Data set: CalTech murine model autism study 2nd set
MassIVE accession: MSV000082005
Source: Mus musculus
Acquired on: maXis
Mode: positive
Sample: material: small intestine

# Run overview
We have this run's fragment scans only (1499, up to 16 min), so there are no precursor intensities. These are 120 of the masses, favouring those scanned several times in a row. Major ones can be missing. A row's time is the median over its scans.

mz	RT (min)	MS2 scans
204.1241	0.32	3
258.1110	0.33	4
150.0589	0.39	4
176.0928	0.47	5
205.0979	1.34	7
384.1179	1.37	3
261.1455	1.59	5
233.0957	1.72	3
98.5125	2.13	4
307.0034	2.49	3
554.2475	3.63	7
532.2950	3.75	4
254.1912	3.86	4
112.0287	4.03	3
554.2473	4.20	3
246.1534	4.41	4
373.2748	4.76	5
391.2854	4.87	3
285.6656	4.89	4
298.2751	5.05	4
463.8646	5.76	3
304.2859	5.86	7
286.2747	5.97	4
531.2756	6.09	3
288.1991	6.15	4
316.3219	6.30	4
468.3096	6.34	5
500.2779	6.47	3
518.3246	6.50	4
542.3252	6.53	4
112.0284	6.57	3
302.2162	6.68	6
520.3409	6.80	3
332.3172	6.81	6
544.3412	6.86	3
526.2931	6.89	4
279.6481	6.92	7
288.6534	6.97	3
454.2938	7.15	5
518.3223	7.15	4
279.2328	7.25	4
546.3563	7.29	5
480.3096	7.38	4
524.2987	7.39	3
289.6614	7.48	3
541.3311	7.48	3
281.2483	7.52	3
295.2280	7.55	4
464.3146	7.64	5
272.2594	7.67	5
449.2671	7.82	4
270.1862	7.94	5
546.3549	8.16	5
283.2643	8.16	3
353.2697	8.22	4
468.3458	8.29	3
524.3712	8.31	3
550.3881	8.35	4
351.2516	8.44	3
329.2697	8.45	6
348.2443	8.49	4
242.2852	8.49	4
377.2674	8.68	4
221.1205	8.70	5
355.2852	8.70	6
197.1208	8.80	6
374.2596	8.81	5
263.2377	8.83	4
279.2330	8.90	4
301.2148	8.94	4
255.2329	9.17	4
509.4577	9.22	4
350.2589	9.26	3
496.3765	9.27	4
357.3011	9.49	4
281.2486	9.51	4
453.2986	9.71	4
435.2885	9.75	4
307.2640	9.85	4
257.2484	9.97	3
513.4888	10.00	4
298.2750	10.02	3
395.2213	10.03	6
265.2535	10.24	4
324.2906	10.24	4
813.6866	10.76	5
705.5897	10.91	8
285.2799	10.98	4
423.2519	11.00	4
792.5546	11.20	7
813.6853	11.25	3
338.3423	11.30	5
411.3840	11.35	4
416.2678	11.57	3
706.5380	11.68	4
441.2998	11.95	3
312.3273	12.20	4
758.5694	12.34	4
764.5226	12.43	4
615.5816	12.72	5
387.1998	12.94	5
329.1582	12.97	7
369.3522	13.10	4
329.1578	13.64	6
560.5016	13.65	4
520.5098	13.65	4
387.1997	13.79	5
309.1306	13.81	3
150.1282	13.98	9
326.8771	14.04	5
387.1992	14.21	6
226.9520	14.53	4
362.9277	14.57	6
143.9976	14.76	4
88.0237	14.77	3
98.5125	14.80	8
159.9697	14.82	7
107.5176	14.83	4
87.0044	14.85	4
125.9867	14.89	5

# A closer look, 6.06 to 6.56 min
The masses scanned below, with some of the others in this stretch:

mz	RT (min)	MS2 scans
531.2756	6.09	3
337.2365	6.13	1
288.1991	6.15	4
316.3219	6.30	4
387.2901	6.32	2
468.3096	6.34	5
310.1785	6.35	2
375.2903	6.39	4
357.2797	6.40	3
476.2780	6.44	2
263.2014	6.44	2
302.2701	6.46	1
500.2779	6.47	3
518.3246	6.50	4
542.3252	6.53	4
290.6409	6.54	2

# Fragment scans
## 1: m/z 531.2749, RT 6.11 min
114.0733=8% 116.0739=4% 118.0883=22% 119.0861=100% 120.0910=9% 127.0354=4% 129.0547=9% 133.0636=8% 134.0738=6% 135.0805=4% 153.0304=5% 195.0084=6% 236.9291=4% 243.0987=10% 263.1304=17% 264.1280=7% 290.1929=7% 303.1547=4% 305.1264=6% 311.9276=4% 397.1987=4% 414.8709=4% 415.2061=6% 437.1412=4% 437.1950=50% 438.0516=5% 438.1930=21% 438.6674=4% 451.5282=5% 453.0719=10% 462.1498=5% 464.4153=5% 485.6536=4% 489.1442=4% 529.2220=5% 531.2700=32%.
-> Fragments with one fitting formula: 129.0547 C6H9O3+, 119.0861 C9H11+.

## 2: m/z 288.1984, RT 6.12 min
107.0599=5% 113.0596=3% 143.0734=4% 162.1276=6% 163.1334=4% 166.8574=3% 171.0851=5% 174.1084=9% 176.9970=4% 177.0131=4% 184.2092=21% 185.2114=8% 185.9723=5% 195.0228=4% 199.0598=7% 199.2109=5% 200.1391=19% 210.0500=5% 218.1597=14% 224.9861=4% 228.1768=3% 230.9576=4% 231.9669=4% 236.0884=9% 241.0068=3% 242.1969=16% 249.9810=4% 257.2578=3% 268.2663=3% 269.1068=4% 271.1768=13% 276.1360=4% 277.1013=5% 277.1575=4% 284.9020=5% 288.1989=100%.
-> Precursor loses C2H4O2 to 228.1768. Tentative composition C15H30NO2S+. A better scan would help confirm this.

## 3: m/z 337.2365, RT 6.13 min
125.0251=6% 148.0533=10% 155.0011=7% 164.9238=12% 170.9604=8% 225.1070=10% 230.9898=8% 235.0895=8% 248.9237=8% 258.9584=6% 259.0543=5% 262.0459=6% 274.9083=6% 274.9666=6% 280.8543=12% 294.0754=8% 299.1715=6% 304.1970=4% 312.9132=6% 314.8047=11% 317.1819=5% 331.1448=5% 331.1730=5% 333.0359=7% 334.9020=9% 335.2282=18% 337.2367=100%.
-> The ion is C18H34NaO4+. Another ion of the same compound would help confirm this.

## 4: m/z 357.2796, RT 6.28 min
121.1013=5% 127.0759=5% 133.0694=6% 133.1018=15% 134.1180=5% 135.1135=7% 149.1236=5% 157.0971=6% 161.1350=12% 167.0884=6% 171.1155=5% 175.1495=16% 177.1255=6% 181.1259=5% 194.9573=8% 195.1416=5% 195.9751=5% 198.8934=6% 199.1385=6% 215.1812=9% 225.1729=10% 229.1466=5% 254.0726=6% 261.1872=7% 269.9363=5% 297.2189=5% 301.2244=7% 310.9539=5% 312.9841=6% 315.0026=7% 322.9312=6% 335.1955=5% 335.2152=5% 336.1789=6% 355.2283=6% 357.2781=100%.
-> Tentative composition C24H37O2+.

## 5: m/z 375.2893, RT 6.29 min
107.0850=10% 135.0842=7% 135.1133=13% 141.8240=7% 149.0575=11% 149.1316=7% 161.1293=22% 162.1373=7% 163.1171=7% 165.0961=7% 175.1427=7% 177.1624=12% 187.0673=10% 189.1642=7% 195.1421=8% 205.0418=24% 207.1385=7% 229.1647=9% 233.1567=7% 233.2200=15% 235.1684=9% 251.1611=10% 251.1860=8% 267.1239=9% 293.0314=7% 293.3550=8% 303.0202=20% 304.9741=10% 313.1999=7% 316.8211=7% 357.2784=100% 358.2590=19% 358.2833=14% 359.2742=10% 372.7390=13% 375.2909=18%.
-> Precursor loses H2O to 357.2784. Tentative composition C24H39O3+.

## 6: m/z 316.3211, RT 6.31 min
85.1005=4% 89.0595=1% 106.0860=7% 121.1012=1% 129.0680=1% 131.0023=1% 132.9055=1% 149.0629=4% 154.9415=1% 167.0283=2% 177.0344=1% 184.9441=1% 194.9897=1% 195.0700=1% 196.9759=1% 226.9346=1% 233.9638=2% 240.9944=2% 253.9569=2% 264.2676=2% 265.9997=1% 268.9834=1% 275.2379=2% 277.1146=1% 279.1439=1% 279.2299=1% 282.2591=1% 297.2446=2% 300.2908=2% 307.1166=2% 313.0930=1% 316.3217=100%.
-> Tentative composition C19H42NO2+.

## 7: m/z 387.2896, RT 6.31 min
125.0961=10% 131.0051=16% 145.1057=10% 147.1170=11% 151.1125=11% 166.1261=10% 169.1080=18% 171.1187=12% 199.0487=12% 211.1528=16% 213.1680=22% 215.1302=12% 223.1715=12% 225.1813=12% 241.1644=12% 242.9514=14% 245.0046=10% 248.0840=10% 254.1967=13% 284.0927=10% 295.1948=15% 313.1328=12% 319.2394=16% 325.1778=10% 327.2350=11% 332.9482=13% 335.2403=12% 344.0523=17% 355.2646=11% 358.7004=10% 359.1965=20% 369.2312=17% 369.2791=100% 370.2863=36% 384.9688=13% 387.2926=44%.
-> Precursor loses H2O to 369.2791. Tentative composition C25H39O3+. Some main peaks are unassigned, so the spectrum may be mixed.

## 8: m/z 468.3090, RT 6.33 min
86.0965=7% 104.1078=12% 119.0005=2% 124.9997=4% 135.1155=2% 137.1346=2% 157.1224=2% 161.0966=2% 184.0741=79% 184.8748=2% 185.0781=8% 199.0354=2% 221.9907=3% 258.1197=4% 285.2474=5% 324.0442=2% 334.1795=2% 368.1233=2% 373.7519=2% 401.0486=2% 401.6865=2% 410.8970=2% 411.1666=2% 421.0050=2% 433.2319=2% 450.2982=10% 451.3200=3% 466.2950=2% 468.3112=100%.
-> LPC 14:0, C22H46NO7P, [M+H]+; lysophosphatidylcholine by its class-specific fragments. Branching and the place of the chain on the backbone are not determined.

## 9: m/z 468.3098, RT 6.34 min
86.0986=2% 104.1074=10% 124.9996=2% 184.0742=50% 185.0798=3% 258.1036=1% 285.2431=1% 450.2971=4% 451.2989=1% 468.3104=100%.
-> Fragments are those of a lysophosphatidylcholine. Mass fits LPC 14:0, C22H46NO7P, as [M+H]+.

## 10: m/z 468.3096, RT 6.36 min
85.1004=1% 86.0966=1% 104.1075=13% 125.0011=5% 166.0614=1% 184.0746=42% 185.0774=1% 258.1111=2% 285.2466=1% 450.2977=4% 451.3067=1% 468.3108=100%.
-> Level 3: LPC 14:0 | C22H46NO7P | [M+H]+. The spectrum gives chain length, not branching or attachment site.

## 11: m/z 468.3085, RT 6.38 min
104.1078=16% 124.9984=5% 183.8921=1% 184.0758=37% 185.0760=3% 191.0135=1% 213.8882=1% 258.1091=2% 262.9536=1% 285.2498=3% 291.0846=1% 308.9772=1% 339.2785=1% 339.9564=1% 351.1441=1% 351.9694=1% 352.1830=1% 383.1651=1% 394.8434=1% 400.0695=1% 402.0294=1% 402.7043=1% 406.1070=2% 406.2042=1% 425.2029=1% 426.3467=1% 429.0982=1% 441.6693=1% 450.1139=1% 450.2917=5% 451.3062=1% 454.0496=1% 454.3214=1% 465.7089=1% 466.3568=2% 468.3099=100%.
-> The ion is C22H47NO7P+. Likely class: Glycerophospholipids. A better scan would help confirm this.

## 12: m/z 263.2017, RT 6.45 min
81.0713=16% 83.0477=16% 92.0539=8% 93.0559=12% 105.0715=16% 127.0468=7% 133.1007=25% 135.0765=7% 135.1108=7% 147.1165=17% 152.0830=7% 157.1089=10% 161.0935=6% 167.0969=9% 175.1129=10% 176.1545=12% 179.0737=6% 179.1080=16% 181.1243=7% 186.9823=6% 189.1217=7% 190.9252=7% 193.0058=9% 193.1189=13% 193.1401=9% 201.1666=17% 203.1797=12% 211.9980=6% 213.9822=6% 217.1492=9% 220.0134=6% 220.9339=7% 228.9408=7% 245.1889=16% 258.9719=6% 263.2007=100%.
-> Precursor loses C2H4O2 to 203.1797. The ion is C17H27O2+.

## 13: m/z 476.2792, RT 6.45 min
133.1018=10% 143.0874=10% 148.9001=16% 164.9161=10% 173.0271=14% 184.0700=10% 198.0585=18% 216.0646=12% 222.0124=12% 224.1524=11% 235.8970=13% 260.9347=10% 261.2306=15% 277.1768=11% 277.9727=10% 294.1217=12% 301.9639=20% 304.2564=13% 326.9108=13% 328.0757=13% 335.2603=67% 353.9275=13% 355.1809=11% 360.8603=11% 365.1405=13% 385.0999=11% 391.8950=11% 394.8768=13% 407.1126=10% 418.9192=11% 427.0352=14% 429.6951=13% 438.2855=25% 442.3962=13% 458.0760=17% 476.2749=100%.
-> Precursor ion composition C23H43NO7P+; no structure assigned.

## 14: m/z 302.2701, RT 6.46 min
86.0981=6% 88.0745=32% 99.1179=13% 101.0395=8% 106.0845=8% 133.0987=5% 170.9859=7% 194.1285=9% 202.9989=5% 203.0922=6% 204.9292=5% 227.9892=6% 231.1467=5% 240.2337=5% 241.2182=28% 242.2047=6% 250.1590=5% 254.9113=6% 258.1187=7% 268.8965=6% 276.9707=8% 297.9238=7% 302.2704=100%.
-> Tentative composition C17H36NO3+.

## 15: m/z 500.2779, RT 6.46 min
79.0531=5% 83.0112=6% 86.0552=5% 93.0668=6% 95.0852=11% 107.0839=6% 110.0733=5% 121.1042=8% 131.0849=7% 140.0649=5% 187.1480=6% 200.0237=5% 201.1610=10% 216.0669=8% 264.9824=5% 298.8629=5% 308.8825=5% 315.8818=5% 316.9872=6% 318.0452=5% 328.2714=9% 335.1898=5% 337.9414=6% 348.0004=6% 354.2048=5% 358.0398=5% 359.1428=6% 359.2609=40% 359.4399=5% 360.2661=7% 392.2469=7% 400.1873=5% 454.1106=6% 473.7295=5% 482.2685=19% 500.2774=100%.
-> LPE 20:5, C25H42NO7P, [M+H]+; lysophosphatidylethanolamine by its class-specific fragments. The chain is known only by its carbons and double bonds.

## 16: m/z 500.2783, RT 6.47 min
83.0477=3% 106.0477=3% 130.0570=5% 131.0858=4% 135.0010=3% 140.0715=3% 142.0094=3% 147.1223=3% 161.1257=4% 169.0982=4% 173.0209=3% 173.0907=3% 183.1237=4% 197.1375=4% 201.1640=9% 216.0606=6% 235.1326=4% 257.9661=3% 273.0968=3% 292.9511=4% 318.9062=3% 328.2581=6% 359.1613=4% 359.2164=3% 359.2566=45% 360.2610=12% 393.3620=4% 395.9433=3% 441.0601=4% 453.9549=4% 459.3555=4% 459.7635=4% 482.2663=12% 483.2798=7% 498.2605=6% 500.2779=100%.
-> Fragments are those of a lysophosphatidylethanolamine. Mass fits LPE 20:5, C25H42NO7P, as [M+H]+.

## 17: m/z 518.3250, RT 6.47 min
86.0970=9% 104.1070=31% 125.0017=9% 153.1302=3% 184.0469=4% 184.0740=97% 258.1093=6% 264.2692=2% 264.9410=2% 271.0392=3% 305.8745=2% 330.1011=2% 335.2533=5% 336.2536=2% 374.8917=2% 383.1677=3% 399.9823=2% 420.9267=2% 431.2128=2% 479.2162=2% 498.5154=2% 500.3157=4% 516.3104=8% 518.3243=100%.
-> Fragments are those of a lysophosphatidylcholine. Mass fits LPC 18:3, C26H48NO7P, as [M+H]+.

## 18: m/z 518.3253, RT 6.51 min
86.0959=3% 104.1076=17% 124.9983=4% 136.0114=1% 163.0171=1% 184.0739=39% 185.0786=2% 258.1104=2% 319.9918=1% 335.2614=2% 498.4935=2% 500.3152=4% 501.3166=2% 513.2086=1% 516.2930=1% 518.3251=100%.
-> lysophosphatidylcholine; LPC 18:3; C26H48NO7P; [M+H]+.

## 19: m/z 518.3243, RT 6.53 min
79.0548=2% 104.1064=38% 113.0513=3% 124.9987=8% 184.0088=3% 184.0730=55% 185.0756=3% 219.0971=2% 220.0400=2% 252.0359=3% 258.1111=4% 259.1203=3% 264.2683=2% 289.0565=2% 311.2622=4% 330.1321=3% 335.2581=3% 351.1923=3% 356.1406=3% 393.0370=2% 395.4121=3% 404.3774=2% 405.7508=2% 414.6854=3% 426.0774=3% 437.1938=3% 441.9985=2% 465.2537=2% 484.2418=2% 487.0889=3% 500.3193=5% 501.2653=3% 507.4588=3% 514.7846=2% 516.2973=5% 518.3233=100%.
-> Fragments are those of a lysophosphatidylcholine. Mass fits LPC 18:3, C26H48NO7P, as [M+H]+. The chain is known only by its carbons and double bonds.

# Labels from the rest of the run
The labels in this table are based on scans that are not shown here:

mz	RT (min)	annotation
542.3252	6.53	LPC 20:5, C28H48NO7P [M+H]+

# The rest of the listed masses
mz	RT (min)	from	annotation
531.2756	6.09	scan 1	unknown
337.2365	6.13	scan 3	probably C18H34NaO4+
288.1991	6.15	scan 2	tentatively C15H30NO2S+
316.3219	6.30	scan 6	tentatively C19H42NO2+
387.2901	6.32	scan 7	tentatively C25H39O3+ (the spectrum may be mixed)
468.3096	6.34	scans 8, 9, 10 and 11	LPC 14:0, C22H46NO7P [M+H]+
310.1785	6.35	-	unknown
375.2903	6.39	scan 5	tentatively C24H39O3+
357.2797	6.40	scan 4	tentatively C24H37O2+
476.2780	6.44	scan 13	C23H43NO7P+
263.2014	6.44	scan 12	probably C17H27O2+
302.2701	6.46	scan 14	tentatively C17H36NO3+
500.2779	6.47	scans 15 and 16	LPE 20:5, C25H42NO7P [M+H]+
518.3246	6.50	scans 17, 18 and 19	LPC 18:3, C26H48NO7P [M+H]+
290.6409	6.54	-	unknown